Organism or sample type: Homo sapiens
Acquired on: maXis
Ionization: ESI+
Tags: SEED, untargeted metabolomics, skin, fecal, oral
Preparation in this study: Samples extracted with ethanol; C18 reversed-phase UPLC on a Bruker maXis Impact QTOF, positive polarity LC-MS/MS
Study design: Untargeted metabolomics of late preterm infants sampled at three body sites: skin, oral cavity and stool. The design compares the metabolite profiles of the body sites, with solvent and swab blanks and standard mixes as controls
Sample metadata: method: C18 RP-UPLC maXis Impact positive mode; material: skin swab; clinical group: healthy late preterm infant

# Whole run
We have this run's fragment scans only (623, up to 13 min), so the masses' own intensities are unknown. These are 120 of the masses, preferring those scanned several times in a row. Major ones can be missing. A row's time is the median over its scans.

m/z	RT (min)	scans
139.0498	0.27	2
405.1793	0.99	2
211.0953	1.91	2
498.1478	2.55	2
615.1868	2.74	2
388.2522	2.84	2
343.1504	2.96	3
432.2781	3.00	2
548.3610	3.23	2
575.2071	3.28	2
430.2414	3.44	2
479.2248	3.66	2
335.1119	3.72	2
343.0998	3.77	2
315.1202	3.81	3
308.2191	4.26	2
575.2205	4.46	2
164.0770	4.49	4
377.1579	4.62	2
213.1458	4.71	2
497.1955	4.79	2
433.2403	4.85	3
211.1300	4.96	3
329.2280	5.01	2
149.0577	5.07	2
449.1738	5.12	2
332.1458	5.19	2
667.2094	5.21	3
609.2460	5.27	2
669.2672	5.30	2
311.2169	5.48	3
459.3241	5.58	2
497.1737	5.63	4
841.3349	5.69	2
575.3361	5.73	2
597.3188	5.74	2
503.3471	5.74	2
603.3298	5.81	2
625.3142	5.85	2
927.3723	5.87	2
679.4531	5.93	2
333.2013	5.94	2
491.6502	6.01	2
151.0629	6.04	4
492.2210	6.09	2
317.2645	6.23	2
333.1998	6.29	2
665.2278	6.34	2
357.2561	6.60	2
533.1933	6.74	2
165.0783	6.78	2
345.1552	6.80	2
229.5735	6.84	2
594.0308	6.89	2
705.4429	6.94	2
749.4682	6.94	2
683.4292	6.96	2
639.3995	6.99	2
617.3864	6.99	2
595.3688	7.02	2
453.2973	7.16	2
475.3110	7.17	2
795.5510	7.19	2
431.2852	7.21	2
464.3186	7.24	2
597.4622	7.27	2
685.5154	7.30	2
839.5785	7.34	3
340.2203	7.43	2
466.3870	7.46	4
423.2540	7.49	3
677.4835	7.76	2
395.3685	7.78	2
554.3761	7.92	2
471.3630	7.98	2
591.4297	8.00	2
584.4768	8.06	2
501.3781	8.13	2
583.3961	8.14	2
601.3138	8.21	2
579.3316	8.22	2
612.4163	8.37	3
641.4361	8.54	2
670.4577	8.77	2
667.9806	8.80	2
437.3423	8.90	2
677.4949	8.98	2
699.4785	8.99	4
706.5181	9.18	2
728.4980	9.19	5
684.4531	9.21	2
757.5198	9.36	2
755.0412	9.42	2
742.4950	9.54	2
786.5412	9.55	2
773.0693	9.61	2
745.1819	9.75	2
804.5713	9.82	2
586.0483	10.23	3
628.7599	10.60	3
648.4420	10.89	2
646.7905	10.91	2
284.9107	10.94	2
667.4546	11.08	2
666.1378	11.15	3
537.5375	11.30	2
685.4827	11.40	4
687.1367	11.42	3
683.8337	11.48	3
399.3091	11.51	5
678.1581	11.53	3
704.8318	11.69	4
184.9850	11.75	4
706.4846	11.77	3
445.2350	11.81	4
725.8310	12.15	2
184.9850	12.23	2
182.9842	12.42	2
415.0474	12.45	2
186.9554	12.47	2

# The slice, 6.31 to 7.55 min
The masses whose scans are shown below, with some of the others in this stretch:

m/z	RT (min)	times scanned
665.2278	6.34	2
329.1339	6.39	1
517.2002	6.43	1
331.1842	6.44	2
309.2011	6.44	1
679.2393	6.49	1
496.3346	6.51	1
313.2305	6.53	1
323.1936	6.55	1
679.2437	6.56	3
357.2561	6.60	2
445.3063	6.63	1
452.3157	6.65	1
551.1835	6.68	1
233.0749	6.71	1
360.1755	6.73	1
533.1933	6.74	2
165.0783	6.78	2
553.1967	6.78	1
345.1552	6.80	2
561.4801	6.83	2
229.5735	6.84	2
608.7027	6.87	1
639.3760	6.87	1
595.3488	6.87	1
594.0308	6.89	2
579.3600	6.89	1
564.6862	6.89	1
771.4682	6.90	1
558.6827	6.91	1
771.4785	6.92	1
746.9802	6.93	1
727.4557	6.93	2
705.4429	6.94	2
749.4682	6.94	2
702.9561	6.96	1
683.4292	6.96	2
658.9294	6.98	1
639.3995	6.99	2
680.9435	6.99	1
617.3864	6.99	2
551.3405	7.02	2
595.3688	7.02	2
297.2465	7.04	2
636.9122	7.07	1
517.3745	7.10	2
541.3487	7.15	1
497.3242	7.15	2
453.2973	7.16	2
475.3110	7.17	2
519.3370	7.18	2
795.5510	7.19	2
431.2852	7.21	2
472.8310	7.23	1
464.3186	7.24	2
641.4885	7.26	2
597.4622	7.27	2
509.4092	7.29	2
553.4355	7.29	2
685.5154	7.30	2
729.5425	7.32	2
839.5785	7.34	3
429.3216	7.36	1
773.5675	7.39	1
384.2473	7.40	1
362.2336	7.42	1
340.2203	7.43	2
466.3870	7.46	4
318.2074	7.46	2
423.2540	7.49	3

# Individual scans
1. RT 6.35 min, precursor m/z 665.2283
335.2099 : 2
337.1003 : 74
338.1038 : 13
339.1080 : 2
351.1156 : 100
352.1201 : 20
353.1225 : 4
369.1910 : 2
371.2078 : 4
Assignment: Ranked ion formulas (unconfirmed): C28H41O18+, score 0.50. The first would be C28H40O18 as [M+H]+.

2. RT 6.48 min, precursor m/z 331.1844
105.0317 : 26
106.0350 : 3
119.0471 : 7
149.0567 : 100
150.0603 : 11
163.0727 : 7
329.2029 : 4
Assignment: Tentatively 2-(2-heptoxyethoxy)ethyl benzoate, CCCCCCCOCCOCCOC(=O)c1ccccc1 (C18H28O4, [M+Na]+). Confidence 0.58.
Chance of each structure for C18H28O4 [M+Na]+:
- 0.58 2-(2-heptoxyethoxy)ethyl benzoate, CCCCCCCOCCOCCOC(=O)c1ccccc1
- 0.42 none of these
Peak assignments:
- 105.0317: C5H6NaO+
- 119.0471: C6H8NaO+
- 149.0567: C7H10NaO2+
- 163.0727: C8H12NaO2+

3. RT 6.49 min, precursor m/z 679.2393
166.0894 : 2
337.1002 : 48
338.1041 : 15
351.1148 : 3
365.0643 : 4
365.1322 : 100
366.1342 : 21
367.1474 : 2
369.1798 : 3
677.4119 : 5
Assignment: Ranked ion formulas (unconfirmed): C36H39O13+, score 0.31.

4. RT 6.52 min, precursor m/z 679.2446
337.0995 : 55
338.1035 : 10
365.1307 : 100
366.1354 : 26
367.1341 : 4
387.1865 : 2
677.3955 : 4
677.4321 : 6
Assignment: Ranked ion formulas (unconfirmed): C29H43O18+, score 0.37.

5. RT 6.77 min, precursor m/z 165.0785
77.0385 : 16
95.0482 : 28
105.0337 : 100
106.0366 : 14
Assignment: Ranked ion formulas (unconfirmed): C7H9N4O+, score 0.28.

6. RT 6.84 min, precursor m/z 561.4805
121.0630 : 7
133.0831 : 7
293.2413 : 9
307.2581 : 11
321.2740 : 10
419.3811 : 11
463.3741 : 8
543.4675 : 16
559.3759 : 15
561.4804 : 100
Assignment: Losses from the precursor: H2O to 543.4675.

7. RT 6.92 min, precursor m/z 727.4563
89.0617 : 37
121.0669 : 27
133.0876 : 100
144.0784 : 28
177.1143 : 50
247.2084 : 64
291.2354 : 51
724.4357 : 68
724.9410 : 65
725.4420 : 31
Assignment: Fragments with one fitting formula: 89.0617 C4H9O2+. Possible markers: 89.0617 (polyethylene glycol unit).

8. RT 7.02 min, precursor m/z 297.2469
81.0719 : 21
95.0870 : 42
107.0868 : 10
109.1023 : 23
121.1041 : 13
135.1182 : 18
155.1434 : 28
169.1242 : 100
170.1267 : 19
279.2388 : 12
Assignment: Losses from the precursor: H2O to 279.2388. Fragments with one fitting formula: 135.1182 C10H15+, 109.1023 C8H13+, 107.0868 C8H11+, 95.0870 C7H11+, 81.0719 C6H9+.

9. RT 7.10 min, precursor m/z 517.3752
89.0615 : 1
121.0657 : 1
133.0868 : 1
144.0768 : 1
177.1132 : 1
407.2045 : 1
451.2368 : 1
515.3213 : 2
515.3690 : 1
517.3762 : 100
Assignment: Best ion formula, uncertain: C26H54NaO8+. A better scan would help confirm this. Confidence 0.65.
Chance of each structure for C26H54O8 [M+Na]+:
- 0.32 Dodecylheptaglycol, CCCCCCCCCCCCOCCOCCOCCOCCOCCOCCOCCO
- 0.68 none of these
Peak assignments:
- 89.0615: C4H9O2+
- 121.0657: C8H9O+
- 133.0868: C6H13O3+
- 177.1132: C8H17O4+

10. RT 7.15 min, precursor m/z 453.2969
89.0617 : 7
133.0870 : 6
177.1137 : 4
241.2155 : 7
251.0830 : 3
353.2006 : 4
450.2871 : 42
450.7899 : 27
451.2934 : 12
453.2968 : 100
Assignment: Best ion formula, uncertain: C27H42NaO4+. Another ion of the same compound would help confirm this.

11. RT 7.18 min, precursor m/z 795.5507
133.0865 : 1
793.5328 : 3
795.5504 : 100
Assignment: Best ion formula, uncertain: C39H80NaO14+. Another ion of the same compound would help confirm this.

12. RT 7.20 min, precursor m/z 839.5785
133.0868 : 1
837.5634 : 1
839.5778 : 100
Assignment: Best ion formula, uncertain: C41H84NaO15+. A better scan would help confirm this. Confidence 0.69.
Chance of each structure for C41H84O15 [M+Na]+:
- 0.29 CCCCCCCCCCCCCOCCOCCOCCOCCOCCOCCOCCOCCOCCOCCOCCOCCOCCOCCO
- 0.03 CC(C)CCCCCCCCCCOCCOCCOCCOCCOCCOCCOCCOCCOCCOCCOCCOCCOCCOCCO
- 0.68 none of these
Peak assignments:
- 133.0868: C6H13O3+
- 839.5778: precursor

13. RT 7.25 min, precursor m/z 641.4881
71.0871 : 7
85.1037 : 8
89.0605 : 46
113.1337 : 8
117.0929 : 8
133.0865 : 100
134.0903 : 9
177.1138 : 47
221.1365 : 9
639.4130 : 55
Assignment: Ion C33H69O11+, likely [M+H]+ of C33H68O11; structure open. A better scan would help confirm this. Confidence 0.86.
Chance of each structure for C33H68O11 [M+H]+:
- 0.27 C13-Alcohol-10-ethoxylate, CCCCCCCCCCCCCOCCOCCOCCOCCOCCOCCOCCOCCOCCOCCO
- 0.73 none of these
Peak assignments:
- 71.0871: C5H11+
- 89.0605: C4H9O2+
- 113.1337: C8H17+
- 117.0929: C6H13O2+
- 133.0865: C6H13O3+
- 177.1138: C8H17O4+
- 221.1365: C10H21O5+

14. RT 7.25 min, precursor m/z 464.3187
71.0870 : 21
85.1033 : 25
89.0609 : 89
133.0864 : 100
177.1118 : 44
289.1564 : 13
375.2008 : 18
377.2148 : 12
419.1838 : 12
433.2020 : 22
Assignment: Fragments with one fitting formula: 89.0609 C4H9O2+, 71.0870 C5H11+. Possible markers: 89.0609 (polyethylene glycol unit).

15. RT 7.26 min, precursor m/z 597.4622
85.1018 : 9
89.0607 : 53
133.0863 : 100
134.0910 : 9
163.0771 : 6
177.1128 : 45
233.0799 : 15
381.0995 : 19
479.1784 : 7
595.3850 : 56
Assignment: Ion C31H65O10+, likely [M+H]+ of C31H64O10; structure open. Confidence 0.81. Class: Organooxygen compounds. A better scan would help confirm this.
Chance of each structure for C31H64O10 [M+H]+:
- 0.21 CCCCCCCCCCCCCOCCOCCOCCOCCOCCOCCOCCOCCOCCO
- 0.03 CC(C)CCCCCCCCCCOCCOCCOCCOCCOCCOCCOCCOCCOCCO
- 0.03 CCCCCCCCCCC(C)COCCOCCOCCOCCOCCOCCOCCOCCOCCO
- 0.73 none of these
Peak assignments:
- 85.1018: C6H13+
- 89.0607: C4H9O2+
- 133.0863: C6H13O3+
- 163.0771: C10H11O2+
- 177.1128: C8H17O4+

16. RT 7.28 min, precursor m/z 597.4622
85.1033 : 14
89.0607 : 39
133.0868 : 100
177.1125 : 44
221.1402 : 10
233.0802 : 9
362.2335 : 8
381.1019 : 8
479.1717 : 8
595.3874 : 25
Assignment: Ion C31H65O10+, likely [M+H]+ of C31H64O10; structure open. Confidence 0.88. Class: Organooxygen compounds. A better scan would help confirm this.
Chance of each structure for C31H64O10 [M+H]+:
- 0.21 CCCCCCCCCCCCCOCCOCCOCCOCCOCCOCCOCCOCCOCCO
- 0.03 CC(C)CCCCCCCCCCOCCOCCOCCOCCOCCOCCOCCOCCOCCO
- 0.03 CCCCCCCCCCC(C)COCCOCCOCCOCCOCCOCCOCCOCCOCCO
- 0.73 none of these
Peak assignments:
- 89.0607: C4H9O2+
- 133.0868: C6H13O3+
- 177.1125: C8H17O4+
- 221.1402: C10H21O5+

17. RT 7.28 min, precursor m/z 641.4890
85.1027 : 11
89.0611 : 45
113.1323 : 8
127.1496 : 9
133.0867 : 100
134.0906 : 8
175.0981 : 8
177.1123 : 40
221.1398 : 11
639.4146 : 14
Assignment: Ion C33H69O11+, likely [M+H]+ of C33H68O11; structure open. Confidence 0.85. Class: Organooxygen compounds. A better scan would help confirm this.
Chance of each structure for C33H68O11 [M+H]+:
- 0.27 C13-Alcohol-10-ethoxylate, CCCCCCCCCCCCCOCCOCCOCCOCCOCCOCCOCCOCCOCCOCCO
- 0.73 none of these
Peak assignments:
- 85.1027: C6H13+
- 89.0611: C4H9O2+
- 113.1323: C8H17+
- 127.1496: C9H19+
- 133.0867: C6H13O3+
- 175.0981: C8H15O4+
- 177.1123: C8H17O4+
- 221.1398: C10H21O5+

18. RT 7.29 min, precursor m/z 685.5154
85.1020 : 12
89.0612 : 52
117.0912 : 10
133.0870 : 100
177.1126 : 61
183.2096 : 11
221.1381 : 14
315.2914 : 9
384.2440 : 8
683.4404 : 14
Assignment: Tentatively CCCCCCCCCCCCCOCCOCCOCCOCCOCCOCCOCCOCCOCCOCCOCCO or a related isomer (C35H72O12, [M+H]+). Confidence 0.50. Class: Organooxygen compounds.
Chance of each structure for C35H72O12 [M+H]+:
- 0.42 CCCCCCCCCCCCCOCCOCCOCCOCCOCCOCCOCCOCCOCCOCCOCCO
- 0.05 CC(C)CCCCCCCCCCOCCOCCOCCOCCOCCOCCOCCOCCOCCOCCOCCO
- 0.53 none of these
Peak assignments:
- 85.1020: C6H13+
- 89.0612: C4H9O2+
- 117.0912: C6H13O2+
- 133.0870: C6H13O3+
- 177.1126: C8H17O4+
- 183.2096: C13H27+
- 221.1381: C10H21O5+
- 315.2914: C19H39O3+

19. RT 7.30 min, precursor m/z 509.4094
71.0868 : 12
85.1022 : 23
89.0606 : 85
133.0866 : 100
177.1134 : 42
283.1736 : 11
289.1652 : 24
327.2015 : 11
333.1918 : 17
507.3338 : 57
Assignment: Best ion formula, uncertain: C27H57O8+. Confidence 0.52.
Chance of each structure for C27H56O8 [M+H]+:
- 0.21 CCCCCCCCCCCCCOCCOCCOCCOCCOCCOCCOCCO
- 0.04 CC(C)CCCCCCCCCCOCCOCCOCCOCCOCCOCCOCCO
- 0.75 none of these
Peak assignments:
- 71.0868: C5H11+
- 85.1022: C6H13+
- 283.1736: C12H27O7+
- 327.2015: C14H31O8+

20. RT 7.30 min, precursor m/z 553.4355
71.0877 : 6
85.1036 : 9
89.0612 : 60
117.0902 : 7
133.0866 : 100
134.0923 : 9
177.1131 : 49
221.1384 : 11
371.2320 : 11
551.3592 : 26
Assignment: Ion C29H61O9+, likely [M+H]+ of C29H60O9; structure open. Confidence 0.87. Class: Organooxygen compounds. A better scan would help confirm this.
Chance of each structure for C29H60O9 [M+H]+:
- 0.19 CCCCCCCCCCCCCOCCOCCOCCOCCOCCOCCOCCOCCO
- 0.81 none of these
Peak assignments:
- 89.0612: C4H9O2+
- 117.0902: C6H13O2+
- 133.0866: C6H13O3+
- 177.1131: C8H17O4+
- 221.1384: C10H21O5+
- 371.2320: C16H35O9+

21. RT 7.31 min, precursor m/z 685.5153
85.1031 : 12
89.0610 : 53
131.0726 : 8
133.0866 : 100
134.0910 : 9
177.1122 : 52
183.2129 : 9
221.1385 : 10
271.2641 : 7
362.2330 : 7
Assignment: Tentatively CCCCCCCCCCCCCOCCOCCOCCOCCOCCOCCOCCOCCOCCOCCOCCO or a related isomer (C35H72O12, [M+H]+). Confidence 0.50. Class: Organooxygen compounds.
Chance of each structure for C35H72O12 [M+H]+:
- 0.42 CCCCCCCCCCCCCOCCOCCOCCOCCOCCOCCOCCOCCOCCOCCOCCO
- 0.05 CC(C)CCCCCCCCCCOCCOCCOCCOCCOCCOCCOCCOCCOCCOCCOCCO
- 0.53 none of these
Peak assignments:
- 85.1031: C6H13+
- 89.0610: C4H9O2+
- 133.0866: C6H13O3+
- 177.1122: C8H17O4+
- 183.2129: C13H27+
- 221.1385: C10H21O5+
- 271.2641: C17H35O2+

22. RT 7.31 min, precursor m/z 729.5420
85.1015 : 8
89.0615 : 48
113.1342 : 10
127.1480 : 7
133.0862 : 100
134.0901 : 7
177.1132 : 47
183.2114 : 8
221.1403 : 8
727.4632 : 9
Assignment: Best ion formula, uncertain: C37H77O13+. Another ion of the same compound would help confirm this. Confidence 0.78.
Peak assignments:
- 85.1015: C6H13+
- 89.0615: C4H9O2+
- 113.1342: C8H17+
- 127.1480: C9H19+
- 133.0862: C6H13O3+
- 177.1132: C8H17O4+
- 183.2114: C13H27+
- 221.1403: C10H21O5+

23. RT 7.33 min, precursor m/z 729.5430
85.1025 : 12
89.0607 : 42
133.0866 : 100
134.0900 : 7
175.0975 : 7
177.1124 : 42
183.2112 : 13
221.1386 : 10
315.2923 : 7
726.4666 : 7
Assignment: Best ion formula, uncertain: C37H77O13+. Another ion of the same compound would help confirm this. Confidence 0.81.
Peak assignments:
- 85.1025: C6H13+
- 89.0607: C4H9O2+
- 133.0866: C6H13O3+
- 175.0975: C8H15O4+
- 177.1124: C8H17O4+
- 183.2112: C13H27+
- 221.1386: C10H21O5+
- 315.2923: C19H39O3+

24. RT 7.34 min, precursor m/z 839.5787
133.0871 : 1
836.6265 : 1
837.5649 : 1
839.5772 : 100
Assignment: Best ion formula, uncertain: C41H84NaO15+. A better scan would help confirm this.

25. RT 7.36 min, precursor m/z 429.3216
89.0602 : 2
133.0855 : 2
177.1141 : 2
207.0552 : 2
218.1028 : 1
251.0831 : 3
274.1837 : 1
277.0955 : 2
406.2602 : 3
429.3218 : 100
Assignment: Fragments with one fitting formula: 89.0602 C4H9O2+. Possible markers: 89.0602 (polyethylene glycol unit).

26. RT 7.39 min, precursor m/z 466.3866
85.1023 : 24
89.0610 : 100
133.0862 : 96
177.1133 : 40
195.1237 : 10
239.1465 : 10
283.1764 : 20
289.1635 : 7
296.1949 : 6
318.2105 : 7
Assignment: Fragments with one fitting formula: 89.0610 C4H9O2+, 85.1023 C6H13+. Possible markers: 89.0610 (polyethylene glycol unit).

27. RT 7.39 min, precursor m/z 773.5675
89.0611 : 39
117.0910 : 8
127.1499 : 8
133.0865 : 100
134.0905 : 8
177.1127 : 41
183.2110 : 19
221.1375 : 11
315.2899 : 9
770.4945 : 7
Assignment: Best ion formula, uncertain: C39H81O14+. Another ion of the same compound would help confirm this. Confidence 0.54.
Peak assignments:
- 89.0611: C4H9O2+
- 117.0910: C6H13O2+
- 127.1499: C9H19+
- 133.0865: C6H13O3+
- 177.1127: C8H17O4+
- 183.2110: C13H27+
- 221.1375: C10H21O5+
- 315.2899: C19H39O3+

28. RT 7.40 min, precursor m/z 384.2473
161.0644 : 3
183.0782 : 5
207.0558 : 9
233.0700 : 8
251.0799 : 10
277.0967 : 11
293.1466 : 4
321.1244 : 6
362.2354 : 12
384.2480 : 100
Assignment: Probably not a sample metabolite as such: calcium adduct ion, CaC16H39N3O3Na+. Confidence 0.54.

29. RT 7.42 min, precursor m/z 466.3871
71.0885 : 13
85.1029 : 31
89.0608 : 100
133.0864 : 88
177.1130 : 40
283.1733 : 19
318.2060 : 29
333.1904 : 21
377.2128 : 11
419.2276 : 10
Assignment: Fragments with one fitting formula: 89.0608 C4H9O2+, 85.1029 C6H13+. Possible markers: 89.0608 (polyethylene glycol unit).

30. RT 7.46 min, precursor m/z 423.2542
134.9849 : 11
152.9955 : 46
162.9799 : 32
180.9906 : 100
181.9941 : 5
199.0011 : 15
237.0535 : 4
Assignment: Tentatively dibutyl 2-dibutoxyphosphorylbutanedioate, CCCCOC(=O)CC(C(=O)OCCCC)P(=O)(OCCCC)OCCCC (C20H39O7P, [M+H]+). A better scan would help confirm this. Confidence 0.56.
Chance of each structure for C20H39O7P [M+H]+:
- 0.56 dibutyl 2-dibutoxyphosphorylbutanedioate, CCCCOC(=O)CC(C(=O)OCCCC)P(=O)(OCCCC)OCCCC
- 0.44 none of these
Peak assignments:
- 134.9849: C3H4O4P+
- 152.9955: C3H6O5P+
- 162.9799: C4H4O5P+
- 180.9906: C4H6O6P+
- 237.0535: C8H14O6P+

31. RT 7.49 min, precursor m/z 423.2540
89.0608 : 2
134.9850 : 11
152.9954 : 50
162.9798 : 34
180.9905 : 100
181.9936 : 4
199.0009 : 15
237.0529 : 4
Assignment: Tentatively dibutyl 2-dibutoxyphosphorylbutanedioate, CCCCOC(=O)CC(C(=O)OCCCC)P(=O)(OCCCC)OCCCC (C20H39O7P, [M+H]+). A better scan would help confirm this. Confidence 0.57.
Chance of each structure for C20H39O7P [M+H]+:
- 0.57 dibutyl 2-dibutoxyphosphorylbutanedioate, CCCCOC(=O)CC(C(=O)OCCCC)P(=O)(OCCCC)OCCCC
- 0.43 none of these
Peak assignments:
- 134.9850: C3H4O4P+
- 152.9954: C3H6O5P+
- 162.9798: C4H4O5P+
- 180.9905: C4H6O6P+
- 237.0529: C8H14O6P+

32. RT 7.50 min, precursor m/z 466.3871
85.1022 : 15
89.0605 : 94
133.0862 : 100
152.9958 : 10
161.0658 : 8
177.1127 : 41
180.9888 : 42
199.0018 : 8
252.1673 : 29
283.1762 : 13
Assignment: Fragments with one fitting formula: 89.0605 C4H9O2+, 85.1022 C6H13+. Possible markers: 89.0605 (polyethylene glycol unit).

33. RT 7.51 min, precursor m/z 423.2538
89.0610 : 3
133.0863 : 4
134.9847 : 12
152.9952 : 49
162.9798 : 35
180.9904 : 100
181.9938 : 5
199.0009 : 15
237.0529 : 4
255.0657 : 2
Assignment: Tentatively dibutyl 2-dibutoxyphosphorylbutanedioate, CCCCOC(=O)CC(C(=O)OCCCC)P(=O)(OCCCC)OCCCC (C20H39O7P, [M+H]+). A better scan would help confirm this. Confidence 0.58.
Chance of each structure for C20H39O7P [M+H]+:
- 0.58 dibutyl 2-dibutoxyphosphorylbutanedioate, CCCCOC(=O)CC(C(=O)OCCCC)P(=O)(OCCCC)OCCCC
- 0.42 none of these
Peak assignments:
- 134.9847: C3H4O4P+
- 152.9952: C3H6O5P+
- 162.9798: C4H4O5P+
- 180.9904: C4H6O6P+
- 237.0529: C8H14O6P+

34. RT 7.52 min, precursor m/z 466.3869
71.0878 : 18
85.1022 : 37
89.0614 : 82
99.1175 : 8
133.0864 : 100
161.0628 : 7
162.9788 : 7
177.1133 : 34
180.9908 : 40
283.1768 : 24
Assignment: Fragments with one fitting formula: 99.1175 C7H15+, 89.0614 C4H9O2+, 85.1022 C6H13+. Possible markers: 89.0614 (polyethylene glycol unit).

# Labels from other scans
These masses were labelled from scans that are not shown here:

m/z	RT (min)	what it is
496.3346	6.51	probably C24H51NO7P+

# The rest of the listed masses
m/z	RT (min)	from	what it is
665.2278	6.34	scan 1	unlabelled
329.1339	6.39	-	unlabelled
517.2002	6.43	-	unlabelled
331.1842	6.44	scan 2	tentatively 2-(2-heptoxyethoxy)ethyl benzoate, C18H28O4 [M+Na]+, usually a lab contaminant
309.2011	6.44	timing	probably [M+H]+ of the molecule that gives 331.1842 (tentatively 2-(2-heptoxyethoxy)ethyl benzoate), usually a lab contaminant
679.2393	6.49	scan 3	unlabelled
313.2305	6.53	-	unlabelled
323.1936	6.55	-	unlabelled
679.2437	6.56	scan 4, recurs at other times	unlabelled (perhaps background, or a peak's tail)
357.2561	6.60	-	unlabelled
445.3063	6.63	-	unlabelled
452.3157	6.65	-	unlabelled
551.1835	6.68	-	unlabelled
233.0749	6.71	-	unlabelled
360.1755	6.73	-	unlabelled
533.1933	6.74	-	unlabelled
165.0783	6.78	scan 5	unlabelled
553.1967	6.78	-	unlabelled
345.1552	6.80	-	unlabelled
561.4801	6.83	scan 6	unlabelled
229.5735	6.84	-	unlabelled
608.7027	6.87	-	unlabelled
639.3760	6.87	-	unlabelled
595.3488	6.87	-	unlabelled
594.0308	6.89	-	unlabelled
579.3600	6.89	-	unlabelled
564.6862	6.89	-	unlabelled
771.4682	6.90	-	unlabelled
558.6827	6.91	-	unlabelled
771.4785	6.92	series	likely a PEG-type polymer or detergent, in a series 44.026 Da apart in neutral mass
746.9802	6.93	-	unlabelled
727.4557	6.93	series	likely a PEG-type polymer or detergent, in a series 44.026 Da apart in neutral mass
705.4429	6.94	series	likely a PEG-type polymer or detergent, in a series 44.026 Da apart in neutral mass
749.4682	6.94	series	likely a PEG-type polymer or detergent, in a series 44.026 Da apart in neutral mass
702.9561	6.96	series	likely a PEG-type polymer or detergent, in a series 44.026 Da apart in neutral mass
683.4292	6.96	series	likely a PEG-type polymer or detergent, in a series 44.026 Da apart in neutral mass
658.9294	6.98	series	likely a PEG-type polymer or detergent, in a series 44.026 Da apart in neutral mass
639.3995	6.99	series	likely a PEG-type polymer or detergent, in a series 44.026 Da apart in neutral mass
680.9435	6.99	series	likely a PEG-type polymer or detergent, in a series 44.026 Da apart in neutral mass
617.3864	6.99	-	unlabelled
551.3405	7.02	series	likely a PEG-type polymer or detergent, in a series 44.026 Da apart in neutral mass
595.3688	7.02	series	likely a PEG-type polymer or detergent, in a series 44.026 Da apart in neutral mass
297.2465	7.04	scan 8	unlabelled
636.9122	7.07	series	likely a PEG-type polymer or detergent, in a series 44.026 Da apart in neutral mass
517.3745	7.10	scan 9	tentatively C26H54NaO8+
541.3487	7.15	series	likely a PEG-type polymer or detergent, in a series 44.026 Da apart in neutral mass
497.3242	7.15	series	likely a PEG-type polymer or detergent, in a series 44.026 Da apart in neutral mass
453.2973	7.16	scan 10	tentatively C27H42NaO4+, in a PEG-type series, so probably a contaminant
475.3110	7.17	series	likely a PEG-type polymer or detergent, in a series 44.026 Da apart in neutral mass
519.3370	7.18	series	likely a PEG-type polymer or detergent, in a series 44.026 Da apart in neutral mass
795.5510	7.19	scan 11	tentatively C39H80NaO14+
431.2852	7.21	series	likely a PEG-type polymer or detergent, in a series 44.026 Da apart in neutral mass
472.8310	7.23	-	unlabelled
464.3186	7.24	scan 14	unlabelled
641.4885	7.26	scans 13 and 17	probably C33H68O11 [M+H]+, in a PEG-type series, so probably a contaminant
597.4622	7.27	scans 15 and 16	probably C31H64O10 [M+H]+, in a PEG-type series, so probably a contaminant
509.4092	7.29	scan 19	tentatively C27H57O8+, in a PEG-type series, so probably a contaminant
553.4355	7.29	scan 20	probably C29H60O9 [M+H]+, in a PEG-type series, so probably a contaminant
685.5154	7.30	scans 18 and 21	tentatively CCCCCCCCCCCCCOCCOCCOCCOCCOCCOCCOCCOCCOCCOCCOCCO or an isomer, C35H72O12 [M+H]+, usually a lab contaminant
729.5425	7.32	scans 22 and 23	tentatively C37H77O13+, in a PEG-type series, so probably a contaminant
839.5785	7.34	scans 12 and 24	tentatively C41H84NaO15+
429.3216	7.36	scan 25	unlabelled
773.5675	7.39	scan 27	tentatively C39H81O14+, in a PEG-type series, so probably a contaminant
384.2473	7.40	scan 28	probably a calcium adduct ion, in a PEG-type series, so probably a contaminant
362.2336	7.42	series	likely a PEG-type polymer or detergent, in a series 44.026 Da apart in neutral mass
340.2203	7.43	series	likely a PEG-type polymer or detergent, in a series 44.026 Da apart in neutral mass
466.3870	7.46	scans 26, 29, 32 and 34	unlabelled
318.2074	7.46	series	likely a PEG-type polymer or detergent, in a series 44.026 Da apart in neutral mass
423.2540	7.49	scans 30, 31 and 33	tentatively dibutyl 2-dibutoxyphosphorylbutanedioate, C20H39O7P [M+H]+, usually a lab contaminant

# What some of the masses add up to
- At 6.44 min, 2 masses probably come from one molecule, tentatively 2-(2-heptoxyethoxy)ethyl benzoate (C18H28O4), usually a lab contaminant: 331.1842 [M+Na]+ and 309.2011 [M+H]+.